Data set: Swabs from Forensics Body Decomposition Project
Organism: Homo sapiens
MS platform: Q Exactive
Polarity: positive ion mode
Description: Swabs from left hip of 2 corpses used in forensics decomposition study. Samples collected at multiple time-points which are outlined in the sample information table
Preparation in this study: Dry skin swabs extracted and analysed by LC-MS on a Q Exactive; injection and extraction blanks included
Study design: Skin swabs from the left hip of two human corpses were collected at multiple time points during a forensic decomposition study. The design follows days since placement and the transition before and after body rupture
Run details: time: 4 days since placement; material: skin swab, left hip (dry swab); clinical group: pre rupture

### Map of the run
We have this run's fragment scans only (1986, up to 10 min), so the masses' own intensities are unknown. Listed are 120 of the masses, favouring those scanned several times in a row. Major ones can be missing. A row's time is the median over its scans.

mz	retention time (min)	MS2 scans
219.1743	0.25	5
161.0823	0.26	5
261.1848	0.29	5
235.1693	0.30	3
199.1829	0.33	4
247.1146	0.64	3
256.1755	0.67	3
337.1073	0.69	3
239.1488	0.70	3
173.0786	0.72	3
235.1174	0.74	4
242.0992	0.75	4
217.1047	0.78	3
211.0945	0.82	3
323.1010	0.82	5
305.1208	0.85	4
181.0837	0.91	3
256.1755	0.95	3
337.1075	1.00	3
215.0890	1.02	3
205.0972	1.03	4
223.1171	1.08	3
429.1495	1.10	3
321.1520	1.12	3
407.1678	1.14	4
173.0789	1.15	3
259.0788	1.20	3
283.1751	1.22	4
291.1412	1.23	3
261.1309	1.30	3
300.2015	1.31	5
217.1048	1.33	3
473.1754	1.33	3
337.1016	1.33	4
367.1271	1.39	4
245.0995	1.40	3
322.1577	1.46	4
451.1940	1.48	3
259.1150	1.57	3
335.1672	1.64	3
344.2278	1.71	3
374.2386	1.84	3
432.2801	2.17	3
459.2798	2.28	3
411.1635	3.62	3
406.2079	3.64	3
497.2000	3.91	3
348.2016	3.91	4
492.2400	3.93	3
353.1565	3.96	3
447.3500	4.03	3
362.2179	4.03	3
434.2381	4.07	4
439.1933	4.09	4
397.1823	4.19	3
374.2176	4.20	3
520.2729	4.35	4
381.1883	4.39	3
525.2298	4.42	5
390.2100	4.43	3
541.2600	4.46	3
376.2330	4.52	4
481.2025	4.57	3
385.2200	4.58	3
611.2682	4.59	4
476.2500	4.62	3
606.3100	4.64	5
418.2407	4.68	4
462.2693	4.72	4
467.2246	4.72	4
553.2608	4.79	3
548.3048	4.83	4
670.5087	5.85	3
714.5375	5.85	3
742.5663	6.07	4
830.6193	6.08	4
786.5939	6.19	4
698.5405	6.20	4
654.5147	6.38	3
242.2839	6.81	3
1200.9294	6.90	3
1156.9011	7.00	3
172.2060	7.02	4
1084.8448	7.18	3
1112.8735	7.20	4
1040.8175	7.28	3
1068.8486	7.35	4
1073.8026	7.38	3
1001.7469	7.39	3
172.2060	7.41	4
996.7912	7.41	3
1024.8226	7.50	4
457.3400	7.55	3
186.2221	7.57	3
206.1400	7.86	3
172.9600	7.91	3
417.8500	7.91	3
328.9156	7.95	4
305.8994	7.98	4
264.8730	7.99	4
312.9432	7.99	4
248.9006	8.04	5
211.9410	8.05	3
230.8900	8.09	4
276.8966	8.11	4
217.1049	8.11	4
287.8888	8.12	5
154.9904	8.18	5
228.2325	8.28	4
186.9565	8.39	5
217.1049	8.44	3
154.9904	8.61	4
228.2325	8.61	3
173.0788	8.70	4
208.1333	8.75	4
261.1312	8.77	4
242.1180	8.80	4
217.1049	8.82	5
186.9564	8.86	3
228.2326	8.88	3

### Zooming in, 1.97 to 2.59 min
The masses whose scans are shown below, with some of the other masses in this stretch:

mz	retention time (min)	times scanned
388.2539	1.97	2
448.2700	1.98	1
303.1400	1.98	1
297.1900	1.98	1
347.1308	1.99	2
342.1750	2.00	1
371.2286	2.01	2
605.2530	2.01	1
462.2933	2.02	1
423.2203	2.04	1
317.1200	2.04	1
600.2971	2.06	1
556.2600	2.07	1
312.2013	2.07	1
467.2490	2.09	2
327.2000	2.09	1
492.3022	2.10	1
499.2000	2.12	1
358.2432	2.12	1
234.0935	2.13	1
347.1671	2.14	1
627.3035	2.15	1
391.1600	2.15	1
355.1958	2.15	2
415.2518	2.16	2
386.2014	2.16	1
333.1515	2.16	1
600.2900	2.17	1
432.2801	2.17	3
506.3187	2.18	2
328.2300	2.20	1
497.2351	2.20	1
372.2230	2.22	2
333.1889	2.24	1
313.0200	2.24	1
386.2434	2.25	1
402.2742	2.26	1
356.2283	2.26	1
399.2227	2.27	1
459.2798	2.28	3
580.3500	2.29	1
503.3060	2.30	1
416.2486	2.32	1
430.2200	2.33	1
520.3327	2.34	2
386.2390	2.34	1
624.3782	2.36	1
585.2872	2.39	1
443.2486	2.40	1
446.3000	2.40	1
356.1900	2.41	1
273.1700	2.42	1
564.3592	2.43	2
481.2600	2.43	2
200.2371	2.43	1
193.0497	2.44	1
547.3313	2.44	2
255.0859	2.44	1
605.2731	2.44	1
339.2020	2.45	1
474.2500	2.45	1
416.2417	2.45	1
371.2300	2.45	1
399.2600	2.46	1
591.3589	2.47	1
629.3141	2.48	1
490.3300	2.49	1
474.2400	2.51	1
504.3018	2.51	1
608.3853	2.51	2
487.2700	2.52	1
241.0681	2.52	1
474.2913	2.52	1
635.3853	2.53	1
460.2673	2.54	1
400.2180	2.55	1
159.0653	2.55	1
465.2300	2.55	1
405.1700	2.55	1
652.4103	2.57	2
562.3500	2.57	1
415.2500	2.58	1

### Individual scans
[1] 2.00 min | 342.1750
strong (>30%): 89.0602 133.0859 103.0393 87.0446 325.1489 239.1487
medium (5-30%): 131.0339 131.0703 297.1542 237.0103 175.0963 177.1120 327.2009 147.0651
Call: Ion C13H28NO9+, likely [M+NH4]+ of C13H24O9; structure open. A better scan would help confirm this. (p = 0.83).
Fragment ions: 87.0446 C4H7O2+ | 89.0602 C4H9O2+ | 103.0393 C4H7O3+ | 131.0339 C5H7O4+ | 131.0703 C6H11O3+ | 147.0651 C6H11O4+ | 175.0963 C8H15O4+ | 239.1487 C10H23O6+ | 297.1542 C12H25O8+ (CH3NO lost) | 325.1489 C13H25O9+ (NH3 lost)

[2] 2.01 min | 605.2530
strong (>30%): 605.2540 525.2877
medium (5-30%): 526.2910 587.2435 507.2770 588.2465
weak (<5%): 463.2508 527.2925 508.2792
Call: Ion C22H47NaO15P+, likely [M+Na]+ of C22H47O15P; structure open. (p = 0.78).
Fragment ions: 463.2508 C20H40NaO10+ | 507.2770 C22H44NaO11+ (H3PO4 lost) | 525.2877 C22H46NaO12+ (HPO3 lost) | 587.2435 C22H45NaO14P+ (H2O lost) | 605.2540 C22H47NaO15P+ (precursor)
Ranked candidates for C22H47O15P [M+Na]+: O=P(O)(O)OCCOCCOCCOCCOCCOCCOCCOCCOCCOCCOCCO (in silico) 0.15 | something else 0.85

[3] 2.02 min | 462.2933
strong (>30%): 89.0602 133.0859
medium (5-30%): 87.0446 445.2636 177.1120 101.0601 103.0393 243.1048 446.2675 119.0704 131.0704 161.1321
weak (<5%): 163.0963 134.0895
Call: Ion C19H44NO11+, likely [M+NH4]+ of C19H40O11; structure open. (p = 0.97).
Fragment ions: 87.0446 C4H7O2+ | 89.0602 C4H9O2+ | 101.0601 C5H9O2+ | 103.0393 C4H7O3+ | 119.0704 C5H11O3+ | 131.0704 C6H11O3+ | 161.1321 C12H17+ | 163.0963 C7H15O4+ | 445.2636 C19H41O11+ (NH3 lost)
Ranked candidates for C19H40O11 [M+NH4]+: OCCOCCOCCOCCOCCOCCOCCOCCOCC(O)CO (in silico) 0.08 | OCCOCCOCCOCCOCCOCCOCCOCCOCCOCO 0.03 | something else 0.89

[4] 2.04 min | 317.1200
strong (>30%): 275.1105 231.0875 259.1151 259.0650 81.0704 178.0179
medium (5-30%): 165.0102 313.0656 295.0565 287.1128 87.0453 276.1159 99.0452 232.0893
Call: Reads as calcium adduct ion (CaC12H25N2O3S+). (p = 0.51)

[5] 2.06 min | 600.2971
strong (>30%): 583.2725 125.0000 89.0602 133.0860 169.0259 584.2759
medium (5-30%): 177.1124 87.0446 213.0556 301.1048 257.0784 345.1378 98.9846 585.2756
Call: Comes out with scan 2, and the two masses fit one molecule, C22H47O15P, as [M+Na]+ there and [M+NH4]+ here. The ion is then C22H51NO15P+.
Fragment ions: 87.0446 C4H7O2+ | 89.0602 C4H9O2+ | 98.9846 H4O4P+ | 125.0000 C2H6O4P+ | 169.0259 C4H10O5P+ | 213.0556 C13H9O3+ | 257.0784 C8H18O7P+ | 301.1048 C10H22O8P+ | 583.2725 C22H48O15P+ (NH3 lost)
Ranked candidates for C22H47O15P [M+NH4]+: O=P(O)(O)OCCOCCOCCOCCOCCOCCOCCOCCOCCOCCOCCO (in silico) 0.20 | something else 0.80

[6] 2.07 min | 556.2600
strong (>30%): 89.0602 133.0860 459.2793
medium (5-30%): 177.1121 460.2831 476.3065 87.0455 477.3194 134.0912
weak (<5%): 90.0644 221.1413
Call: Tentatively O=S(=O)(O)OCCOCCOCCOCCOCCOCCOCCOCCOCCOCCO (C20H42O14S, [M+NH4]+). (p = 0.64).
Fragment ions: 89.0602 C4H9O2+ | 459.2793 C20H43O11+ (H3NO3S lost)
Ranked candidates for C20H42O14S [M+NH4]+: O=S(=O)(O)OCCOCCOCCOCCOCCOCCOCCOCCOCCOCCO 0.64 | something else 0.36

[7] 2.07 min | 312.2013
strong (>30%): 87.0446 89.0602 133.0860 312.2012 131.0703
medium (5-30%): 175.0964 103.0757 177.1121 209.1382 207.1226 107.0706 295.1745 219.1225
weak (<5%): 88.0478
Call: Ion C13H30NO7+, likely [M+NH4]+ of C13H26O7; structure open. (p = 0.80).
Fragment ions: 87.0446 C4H7O2+ | 89.0602 C4H9O2+ | 103.0757 C5H11O2+ | 107.0706 C4H11O3+ | 131.0703 C6H11O3+ | 207.1226 C9H19O5+ | 209.1382 C9H21O5+ | 219.1225 C10H19O5+ | 295.1745 C13H27O7+ (NH3 lost) | 312.2012 C13H30NO7+ (precursor)
Ranked candidates for C13H26O7 [M+NH4]+: COCCOCCOCCOCCOCCC(=O)OC 0.29 | OCCOCCOCCOCCOCCOCC1CO1 0.04 | COCCOCCOCCOCCOCCOCC=O 0.04 | something else 0.63

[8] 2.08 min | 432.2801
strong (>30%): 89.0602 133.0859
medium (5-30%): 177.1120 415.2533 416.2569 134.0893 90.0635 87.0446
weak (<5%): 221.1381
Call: Likely Nonaethylene glycol, OCCOCCOCCOCCOCCOCCOCCOCCOCCO (C18H38O10, [M+NH4]+). (p = 0.88).
Fragment ions: 87.0446 C4H7O2+ | 89.0602 C4H9O2+ (piece *CCOCCO) | 221.1381 C10H21O5+ (piece *CCOCCOCCOCCOCCO) | 415.2533 C18H39O10+ (NH3 lost)
Ranked candidates for C18H38O10 [M+NH4]+: Nonaethylene glycol, OCCOCCOCCOCCOCCOCCOCCOCCOCCO 0.88 | something else 0.12

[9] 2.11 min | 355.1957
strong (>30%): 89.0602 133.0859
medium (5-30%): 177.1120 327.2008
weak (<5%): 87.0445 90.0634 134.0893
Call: Tentative composition C15H31O9+. This ion alone may not settle the call. (p = 0.87).
Fragment ions: 87.0445 C4H7O2+ | 89.0602 C4H9O2+ | 327.2008 C14H31O8+ (CO lost)

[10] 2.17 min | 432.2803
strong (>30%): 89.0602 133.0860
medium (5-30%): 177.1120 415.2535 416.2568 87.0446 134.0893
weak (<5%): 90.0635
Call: Likely Nonaethylene glycol, OCCOCCOCCOCCOCCOCCOCCOCCOCCO (C18H38O10, [M+NH4]+). (p = 0.88).
Fragment ions: 87.0446 C4H7O2+ | 89.0602 C4H9O2+ (piece *CCOCCO) | 415.2535 C18H39O10+ (NH3 lost)
Ranked candidates for C18H38O10 [M+NH4]+: Nonaethylene glycol, OCCOCCOCCOCCOCCOCCOCCOCCOCCO 0.88 | something else 0.12

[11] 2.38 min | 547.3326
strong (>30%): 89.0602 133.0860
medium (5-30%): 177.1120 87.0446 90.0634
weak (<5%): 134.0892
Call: Likely dodecaethylene glycol, OCCOCCOCCOCCOCCOCCOCCOCCOCCOCCOCCOCCO (C24H50O13, [M+H]+). (p = 0.84).
Fragment ions: 87.0446 C4H7O2+ | 89.0602 C4H9O2+ (piece *CCOCCO)
Ranked candidates for C24H50O13 [M+H]+: dodecaethylene glycol, OCCOCCOCCOCCOCCOCCOCCOCCOCCOCCOCCOCCO 0.84 | something else 0.16

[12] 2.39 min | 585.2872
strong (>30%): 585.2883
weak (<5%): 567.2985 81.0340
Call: Comes out with scan 11, and together they fit one molecule, C24H50O13, as [M+H]+ there and [M+K]+ here. So this ion is probably C24H50KO13+.

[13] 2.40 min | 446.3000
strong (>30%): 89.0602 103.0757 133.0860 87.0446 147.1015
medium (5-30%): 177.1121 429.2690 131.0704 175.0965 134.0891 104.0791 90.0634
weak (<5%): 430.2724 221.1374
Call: Low-mass fragments fit 103.0757 C5H11O2+, 89.0602 C4H9O2+, 87.0446 C4H7O2+. Possible markers: 89.0602 (polyethylene glycol unit).

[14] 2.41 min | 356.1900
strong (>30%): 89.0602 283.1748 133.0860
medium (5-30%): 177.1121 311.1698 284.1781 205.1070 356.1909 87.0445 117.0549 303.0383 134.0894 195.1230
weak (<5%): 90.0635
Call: Tentative formulas, best first: C14H30NO9+ 0.36. Mass differences fit CH3NO to 311.1698. Low-mass fragments fit 117.0549 C5H9O3+, 89.0602 C4H9O2+, 87.0445 C4H7O2+. Possible markers: 89.0602 (polyethylene glycol unit).

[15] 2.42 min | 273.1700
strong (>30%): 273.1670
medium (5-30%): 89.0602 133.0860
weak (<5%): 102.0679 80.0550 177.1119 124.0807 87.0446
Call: Tentative formulas, best first: C14H25O5+ 0.80. Top candidate: [M+H]+ of C14H24O5. If C14H25O5+: fragment formulas: 89.0602 C4H9O2+, 87.0446 C4H7O2+.

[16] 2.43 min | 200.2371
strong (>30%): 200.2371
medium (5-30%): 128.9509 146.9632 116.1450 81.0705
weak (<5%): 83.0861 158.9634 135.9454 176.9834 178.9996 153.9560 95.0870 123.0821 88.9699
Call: Tentative composition C13H30N+.

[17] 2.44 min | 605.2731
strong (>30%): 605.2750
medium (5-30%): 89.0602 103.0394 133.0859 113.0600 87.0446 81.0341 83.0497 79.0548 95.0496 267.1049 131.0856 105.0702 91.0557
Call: Low-mass fragments fit 131.0856 C10H11+, 113.0600 C6H9O2+, 105.0702 C8H9+, 103.0394 C4H7O3+, 95.0496 C6H7O+, 89.0602 C4H9O2+, 87.0446 C4H7O2+, 83.0497 C5H7O+, 81.0341 C5H5O+, 79.0548 C6H7+. Possible markers: 89.0602 (polyethylene glycol unit).

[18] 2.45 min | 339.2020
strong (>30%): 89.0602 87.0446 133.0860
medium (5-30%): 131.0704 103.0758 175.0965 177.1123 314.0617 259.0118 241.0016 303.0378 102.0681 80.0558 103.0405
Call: Ion C15H31O8+, likely [M+H]+ of C15H30O8; structure open. (p = 0.88).
Fragment ions: 87.0446 C4H7O2+ | 89.0602 C4H9O2+ | 103.0758 C5H11O2+ | 131.0704 C6H11O3+ | 175.0965 C8H15O4+
Ranked candidates for C15H30O8 [M+H]+: COCCOCCOCCOCCOCCOCCC(=O)OC 0.32 | something else 0.68

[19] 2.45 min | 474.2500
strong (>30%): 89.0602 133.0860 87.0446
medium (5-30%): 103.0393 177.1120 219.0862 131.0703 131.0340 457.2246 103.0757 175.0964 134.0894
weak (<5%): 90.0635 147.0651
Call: Tentative formulas, best first: C26H36NO7+ 0.38. Low-mass fragments fit 103.0757 C5H11O2+, 103.0393 C4H7O3+, 89.0602 C4H9O2+, 87.0446 C4H7O2+. Possible markers: 89.0602 (polyethylene glycol unit).

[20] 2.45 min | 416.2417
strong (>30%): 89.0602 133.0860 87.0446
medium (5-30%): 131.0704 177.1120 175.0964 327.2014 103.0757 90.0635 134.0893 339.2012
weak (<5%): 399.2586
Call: Tentative formulas, best first: C24H34NO5+ 0.25. Low-mass fragments fit 103.0757 C5H11O2+, 89.0602 C4H9O2+, 87.0446 C4H7O2+. Possible markers: 89.0602 (polyethylene glycol unit).

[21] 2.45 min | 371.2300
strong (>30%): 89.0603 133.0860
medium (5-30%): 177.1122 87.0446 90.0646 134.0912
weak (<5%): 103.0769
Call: Likely Octaethylene glycol, OCCOCCOCCOCCOCCOCCOCCOCCO (C16H34O9, [M+H]+). (p = 0.76).
Fragment ions: 87.0446 C4H7O2+ | 89.0603 C4H9O2+ (piece *CCOCCO)
Ranked candidates for C16H34O9 [M+H]+: Octaethylene glycol, OCCOCCOCCOCCOCCOCCOCCOCCO 0.76 | something else 0.24

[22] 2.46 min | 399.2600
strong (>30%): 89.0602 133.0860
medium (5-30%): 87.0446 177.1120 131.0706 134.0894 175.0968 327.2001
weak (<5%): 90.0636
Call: Ion C18H39O9+, likely [M+H]+ of C18H38O9; structure open. (p = 0.85).
Fragment ions: 87.0446 C4H7O2+ | 89.0602 C4H9O2+ | 131.0706 C6H11O3+ | 175.0968 C8H15O4+

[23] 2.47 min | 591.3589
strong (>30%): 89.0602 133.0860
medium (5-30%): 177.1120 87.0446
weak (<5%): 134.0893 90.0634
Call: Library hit: HO-PEG13-OH; C26H54O14; [M+H]+; C(COCCOCCOCCOCCOCCOCCOCCOCCOCCOCCO)OCCOCCO.
Fragment ions: 87.0446 C4H7O2+ | 89.0602 C4H9O2+ (piece *CCOCCO)

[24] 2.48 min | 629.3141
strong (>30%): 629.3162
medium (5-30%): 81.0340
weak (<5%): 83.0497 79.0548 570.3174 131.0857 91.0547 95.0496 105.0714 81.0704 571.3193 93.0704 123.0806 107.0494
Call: Elutes with scan 23, and together they fit one molecule, C26H54O14, as [M+H]+ there and [M+K]+ here. Likely HO-PEG13-OH, OCCOCCOCCOCCOCCOCCOCCOCCOCCOCCOCCOCCOCCO (C26H54O14, [M+K]+). This ion alone may not settle the call. (p = 0.84).
Fragment ions: 79.0548 C6H7+ | 81.0340 C5H5O+ | 81.0704 C6H9+ | 83.0497 C5H7O+ | 91.0547 C7H7+ | 93.0704 C7H9+ | 95.0496 C6H7O+ | 107.0494 C7H7O+ | 123.0806 C8H11O+ | 131.0857 C10H11+ | 629.3162 C26H54KO14+ (precursor)

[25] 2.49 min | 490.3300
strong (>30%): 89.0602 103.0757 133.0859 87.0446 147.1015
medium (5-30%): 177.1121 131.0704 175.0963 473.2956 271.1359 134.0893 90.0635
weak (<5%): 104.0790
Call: Tentative formulas, best first: C25H49NO6P+ 0.63. Top candidate: [M+H]+ of C25H48NO6P. If C25H49NO6P+: assigned ions: 147.1015 C7H15O3+, 131.0704 C6H11O3+, 103.0757 C5H11O2+, 87.0446 C4H7O2+.

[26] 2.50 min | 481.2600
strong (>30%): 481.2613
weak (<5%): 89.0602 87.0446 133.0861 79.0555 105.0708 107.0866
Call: Likely decaethylene glycol, OCCOCCOCCOCCOCCOCCOCCOCCOCCOCCO (C20H42O11, [M+Na]+). This ion alone may not settle the call. (p = 0.77).
Fragment ions: 87.0446 C4H7O2+ | 89.0602 C4H9O2+ (piece *CCOCCO) | 105.0708 C8H9+ | 107.0866 C8H11+ | 481.2613 C20H42NaO11+ (precursor)

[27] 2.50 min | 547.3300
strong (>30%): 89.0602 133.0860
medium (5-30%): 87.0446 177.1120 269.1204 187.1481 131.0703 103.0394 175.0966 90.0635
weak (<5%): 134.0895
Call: Likely dodecaethylene glycol, OCCOCCOCCOCCOCCOCCOCCOCCOCCOCCOCCOCCO (C24H50O13, [M+H]+). (p = 0.81).
Fragment ions: 87.0446 C4H7O2+ | 89.0602 C4H9O2+ (piece *CCOCCO) | 103.0394 C4H7O3+ | 131.0703 C6H11O3+ | 175.0966 C8H15O4+ | 187.1481 C14H19+
Ranked candidates for C24H50O13 [M+H]+: dodecaethylene glycol, OCCOCCOCCOCCOCCOCCOCCOCCOCCOCCOCCOCCO 0.81 | something else 0.19

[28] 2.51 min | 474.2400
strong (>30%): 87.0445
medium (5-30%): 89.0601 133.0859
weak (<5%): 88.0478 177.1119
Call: Low-mass fragments fit 89.0601 C4H9O2+, 87.0445 C4H7O2+. Possible markers: 89.0601 (polyethylene glycol unit).

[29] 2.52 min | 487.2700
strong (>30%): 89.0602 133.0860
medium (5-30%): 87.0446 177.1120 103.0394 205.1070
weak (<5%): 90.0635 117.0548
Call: Tentative formulas, best first: C28H39O7+ 0.80. If C28H39O7+: assigned product ions: 205.1070 C9H17O5+, 117.0548 C5H9O3+, 103.0394 C4H7O3+, 87.0446 C4H7O2+.

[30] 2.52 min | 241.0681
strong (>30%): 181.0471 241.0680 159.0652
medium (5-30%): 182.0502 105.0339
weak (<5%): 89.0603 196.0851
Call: Likely triacetin, CC(=O)OCC(COC(C)=O)OC(C)=O (C9H14O6, [M+Na]+). (p = 0.87).
Fragment ions: 89.0603 C4H9O2+ | 105.0339 C7H5O+ | 159.0652 C7H11O4+ (C2H3NaO2 lost) | 181.0471 C7H10NaO4+ (C2H4O2 lost) | 241.0680 C9H14NaO6+ (precursor)
Ranked candidates for C9H14O6 [M+Na]+: triacetin, CC(=O)OCC(COC(C)=O)OC(C)=O 0.87 | something else 0.13

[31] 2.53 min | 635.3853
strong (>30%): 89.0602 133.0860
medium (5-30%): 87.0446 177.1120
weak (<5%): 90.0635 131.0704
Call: Likely HO-PEG14-OH, OCCOCCOCCOCCOCCOCCOCCOCCOCCOCCOCCOCCOCCOCCO (C28H58O15, [M+H]+). (p = 0.83). Class: Organooxygen compounds.
Fragment ions: 87.0446 C4H7O2+ | 89.0602 C4H9O2+ (piece *CCOCCO) | 131.0704 C6H11O3+
Ranked candidates for C28H58O15 [M+H]+: HO-PEG14-OH, OCCOCCOCCOCCOCCOCCOCCOCCOCCOCCOCCOCCOCCOCCO 0.83 | something else 0.17

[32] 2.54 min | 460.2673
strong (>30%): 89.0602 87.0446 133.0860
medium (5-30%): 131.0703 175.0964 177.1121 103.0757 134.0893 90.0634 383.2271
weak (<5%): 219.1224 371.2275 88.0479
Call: Tentative formulas, best first: C24H39NNaO6+ 0.15. Low-mass fragments fit 103.0757 C5H11O2+, 89.0602 C4H9O2+, 87.0446 C4H7O2+. Possible markers: 89.0602 (polyethylene glycol unit).

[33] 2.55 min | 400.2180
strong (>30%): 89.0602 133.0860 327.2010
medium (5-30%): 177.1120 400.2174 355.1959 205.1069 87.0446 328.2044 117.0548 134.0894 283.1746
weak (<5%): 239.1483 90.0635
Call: Tentative formulas, best first: C16H34NO10+ 0.86. Top candidate: [M+NH4]+ of C16H30O10. If C16H34NO10+: fragment formulas: 355.1959 C15H31O9+, 327.2010 C14H31O8+, 283.1746 C12H27O7+, 239.1483 C10H23O6+, 205.1069 C9H17O5+, 117.0548 C5H9O3+, 89.0602 C4H9O2+, 87.0446 C4H7O2+.

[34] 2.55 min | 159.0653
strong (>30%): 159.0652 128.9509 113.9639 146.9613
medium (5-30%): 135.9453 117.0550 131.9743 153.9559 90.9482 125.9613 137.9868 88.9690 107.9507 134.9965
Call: Tentative composition C7H11O4+. Possibly formed in the source. Some main peaks are unassigned, so the spectrum may be mixed.

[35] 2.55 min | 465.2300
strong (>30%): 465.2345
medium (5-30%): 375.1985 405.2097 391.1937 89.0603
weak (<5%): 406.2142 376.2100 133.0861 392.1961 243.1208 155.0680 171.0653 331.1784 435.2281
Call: Tentative composition C19H38NaO11+. This ion alone may not settle the call. (p = 0.62).
Fragment ions: 89.0603 C4H9O2+ | 155.0680 C6H12NaO3+ | 171.0653 C8H11O4+ | 243.1208 C10H20NaO5+ | 375.1985 C16H32NaO8+ (C3H6O3 lost) | 391.1937 C16H32NaO9+ (C3H6O2 lost) | 405.2097 C17H34NaO9+ (C2H4O2 lost) | 465.2345 C19H38NaO11+ (precursor)

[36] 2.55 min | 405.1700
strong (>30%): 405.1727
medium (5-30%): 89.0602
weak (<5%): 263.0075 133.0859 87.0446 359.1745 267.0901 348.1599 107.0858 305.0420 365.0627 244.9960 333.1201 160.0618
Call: Low-mass fragments fit 107.0858 C8H11+, 89.0602 C4H9O2+, 87.0446 C4H7O2+. Possible markers: 89.0602 (polyethylene glycol unit).

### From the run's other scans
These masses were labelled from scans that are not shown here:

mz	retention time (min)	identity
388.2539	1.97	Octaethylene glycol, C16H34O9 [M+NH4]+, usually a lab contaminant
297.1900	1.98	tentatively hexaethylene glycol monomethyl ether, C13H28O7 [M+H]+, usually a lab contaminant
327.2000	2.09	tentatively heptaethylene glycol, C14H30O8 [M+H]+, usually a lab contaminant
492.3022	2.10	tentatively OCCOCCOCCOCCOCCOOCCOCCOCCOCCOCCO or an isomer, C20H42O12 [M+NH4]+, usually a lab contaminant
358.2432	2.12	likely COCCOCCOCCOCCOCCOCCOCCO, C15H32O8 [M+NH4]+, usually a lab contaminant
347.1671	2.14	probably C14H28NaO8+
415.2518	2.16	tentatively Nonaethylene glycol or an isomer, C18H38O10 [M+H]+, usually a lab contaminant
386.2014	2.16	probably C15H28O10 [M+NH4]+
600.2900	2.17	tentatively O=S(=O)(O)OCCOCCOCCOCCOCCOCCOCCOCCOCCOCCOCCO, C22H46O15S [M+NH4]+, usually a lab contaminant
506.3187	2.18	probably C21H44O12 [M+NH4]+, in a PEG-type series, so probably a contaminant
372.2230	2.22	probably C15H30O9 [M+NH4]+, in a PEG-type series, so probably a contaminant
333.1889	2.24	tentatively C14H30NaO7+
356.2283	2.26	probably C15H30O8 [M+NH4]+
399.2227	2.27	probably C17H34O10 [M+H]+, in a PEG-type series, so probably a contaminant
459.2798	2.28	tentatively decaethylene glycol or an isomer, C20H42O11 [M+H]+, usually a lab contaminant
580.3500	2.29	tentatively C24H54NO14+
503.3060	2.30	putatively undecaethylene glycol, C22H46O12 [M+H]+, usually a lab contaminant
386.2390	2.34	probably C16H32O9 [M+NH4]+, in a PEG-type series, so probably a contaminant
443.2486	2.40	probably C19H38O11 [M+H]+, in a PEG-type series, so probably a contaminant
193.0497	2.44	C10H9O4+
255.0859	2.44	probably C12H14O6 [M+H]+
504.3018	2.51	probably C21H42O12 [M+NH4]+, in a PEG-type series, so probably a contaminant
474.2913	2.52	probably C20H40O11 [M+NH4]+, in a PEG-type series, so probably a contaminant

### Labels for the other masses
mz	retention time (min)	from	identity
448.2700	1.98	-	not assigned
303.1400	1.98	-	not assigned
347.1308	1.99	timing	probably [M+Na]+ of the molecule that gives 342.1750 (C13H24O9)
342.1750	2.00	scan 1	probably C13H24O9 [M+NH4]+
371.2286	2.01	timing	probably [M+H]+ of the molecule that gives 388.2539 (Octaethylene glycol), usually a lab contaminant
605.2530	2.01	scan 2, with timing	probably [M+Na]+ of the molecule that gives 600.2971 (C22H47O15P)
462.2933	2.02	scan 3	probably C19H40O11 [M+NH4]+, in a PEG-type series, so probably a contaminant
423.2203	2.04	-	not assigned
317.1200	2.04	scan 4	probably a calcium adduct ion
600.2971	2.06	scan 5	probably C22H47O15P [M+NH4]+
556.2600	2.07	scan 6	tentatively O=S(=O)(O)OCCOCCOCCOCCOCCOCCOCCOCCOCCOCCO, C20H42O14S [M+NH4]+, usually a lab contaminant
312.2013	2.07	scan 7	probably C13H26O7 [M+NH4]+
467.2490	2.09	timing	probably [M+Na]+ of the molecule that gives 462.2933 (C19H40O11), in a PEG-type series, so probably a contaminant
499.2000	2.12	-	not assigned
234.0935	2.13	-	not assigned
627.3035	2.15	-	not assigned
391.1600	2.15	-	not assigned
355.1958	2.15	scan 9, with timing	probably [M+H]+ of the molecule that gives 372.2230 (C15H30O9), in a PEG-type series, so probably a contaminant
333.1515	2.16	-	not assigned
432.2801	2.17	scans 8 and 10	likely Nonaethylene glycol, C18H38O10 [M+NH4]+, usually a lab contaminant
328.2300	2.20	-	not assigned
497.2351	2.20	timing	probably [M+K]+ of the molecule that gives 459.2798 (tentatively decaethylene glycol or an isomer), usually a lab contaminant
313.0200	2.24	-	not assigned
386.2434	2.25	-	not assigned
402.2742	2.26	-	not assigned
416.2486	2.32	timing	probably [M+NH4]+ of the molecule that gives 399.2227 (C17H34O10), in a PEG-type series, so probably a contaminant
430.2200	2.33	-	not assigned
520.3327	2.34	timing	probably [M+NH4]+ of the molecule that gives 503.3060 (putatively undecaethylene glycol), usually a lab contaminant
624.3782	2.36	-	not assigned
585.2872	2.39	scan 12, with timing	probably [M+K]+ of the molecule that gives 547.3313 (likely dodecaethylene glycol), usually a lab contaminant
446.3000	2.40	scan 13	not assigned
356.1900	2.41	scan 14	not assigned
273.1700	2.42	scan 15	not assigned
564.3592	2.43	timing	probably [M+NH4]+ of the molecule that gives 547.3313 (likely dodecaethylene glycol), usually a lab contaminant
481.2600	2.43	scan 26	likely decaethylene glycol, C20H42O11 [M+Na]+, usually a lab contaminant
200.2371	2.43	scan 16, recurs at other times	tentatively C13H30N+ (perhaps background, or a peak's tail)
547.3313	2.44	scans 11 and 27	likely dodecaethylene glycol, C24H50O13 [M+H]+, usually a lab contaminant
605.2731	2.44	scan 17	not assigned
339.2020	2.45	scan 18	probably C15H30O8 [M+H]+
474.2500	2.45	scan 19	not assigned
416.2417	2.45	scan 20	not assigned
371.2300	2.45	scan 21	likely Octaethylene glycol, C16H34O9 [M+H]+, usually a lab contaminant
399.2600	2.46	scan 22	probably C18H38O9 [M+H]+
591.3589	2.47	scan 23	putatively HO-PEG13-OH, C26H54O14 [M+H]+, usually a lab contaminant
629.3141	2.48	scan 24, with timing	probably [M+K]+ of the molecule that gives 591.3589 (putatively HO-PEG13-OH), usually a lab contaminant
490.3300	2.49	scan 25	not assigned
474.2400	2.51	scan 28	not assigned
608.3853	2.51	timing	probably [M+NH4]+ of the molecule that gives 591.3589 (putatively HO-PEG13-OH), usually a lab contaminant
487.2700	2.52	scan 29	not assigned
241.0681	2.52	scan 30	likely triacetin, C9H14O6 [M+Na]+
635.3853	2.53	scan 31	likely HO-PEG14-OH, C28H58O15 [M+H]+, usually a lab contaminant
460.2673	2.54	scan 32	not assigned
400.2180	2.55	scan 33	not assigned
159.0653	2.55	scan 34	tentatively C7H11O4+ (the spectrum may be mixed)
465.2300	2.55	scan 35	tentatively C19H38NaO11+
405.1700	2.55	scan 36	not assigned
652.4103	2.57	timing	probably [M+NH4]+ of the molecule that gives 635.3853 (likely HO-PEG14-OH), usually a lab contaminant
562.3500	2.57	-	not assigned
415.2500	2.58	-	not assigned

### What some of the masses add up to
- At 1.97 min, 2 masses probably come from one molecule, Octaethylene glycol (C16H34O9), usually a lab contaminant: 388.2539 [M+NH4]+ and 371.2286 [M+H]+.
- At 2.00 min, 2 masses probably come from one molecule, C13H24O9: 342.1750 [M+NH4]+ and 347.1308 [M+Na]+.
- At 2.02 min, 2 masses probably come from one molecule, C19H40O11, in a PEG-type series, so probably a contaminant: 462.2933 [M+NH4]+ and 467.2490 [M+Na]+.
- At 2.06 min, 2 masses probably come from one molecule, C22H47O15P: 600.2971 [M+NH4]+ and 605.2530 [M+Na]+.
- At 2.22 min, 2 masses probably come from one molecule, C15H30O9, in a PEG-type series, so probably a contaminant: 372.2230 [M+NH4]+ and 355.1958 [M+H]+.
- At 2.27 min, 2 masses probably come from one molecule, C17H34O10, in a PEG-type series, so probably a contaminant: 399.2227 [M+H]+ and 416.2486 [M+NH4]+.
- At 2.28 min, 2 masses probably come from one molecule, tentatively decaethylene glycol or an isomer (C20H42O11), usually a lab contaminant: 459.2798 [M+H]+ and 497.2351 [M+K]+.
- At 2.30 min, 2 masses probably come from one molecule, putatively undecaethylene glycol (C22H46O12), usually a lab contaminant: 503.3060 [M+H]+ and 520.3327 [M+NH4]+.
- At 2.44 min, 3 masses probably come from one molecule, likely dodecaethylene glycol (C24H50O13), usually a lab contaminant: 547.3313 [M+H]+, 564.3592 [M+NH4]+ and 585.2872 [M+K]+.
- At 2.47 min, 3 masses probably come from one molecule, putatively HO-PEG13-OH (C26H54O14), usually a lab contaminant: 591.3589 [M+H]+, 608.3853 [M+NH4]+ and 629.3141 [M+K]+.
- At 2.53 min, 2 masses probably come from one molecule, likely HO-PEG14-OH (C28H58O15), usually a lab contaminant: 635.3853 [M+H]+ and 652.4103 [M+NH4]+.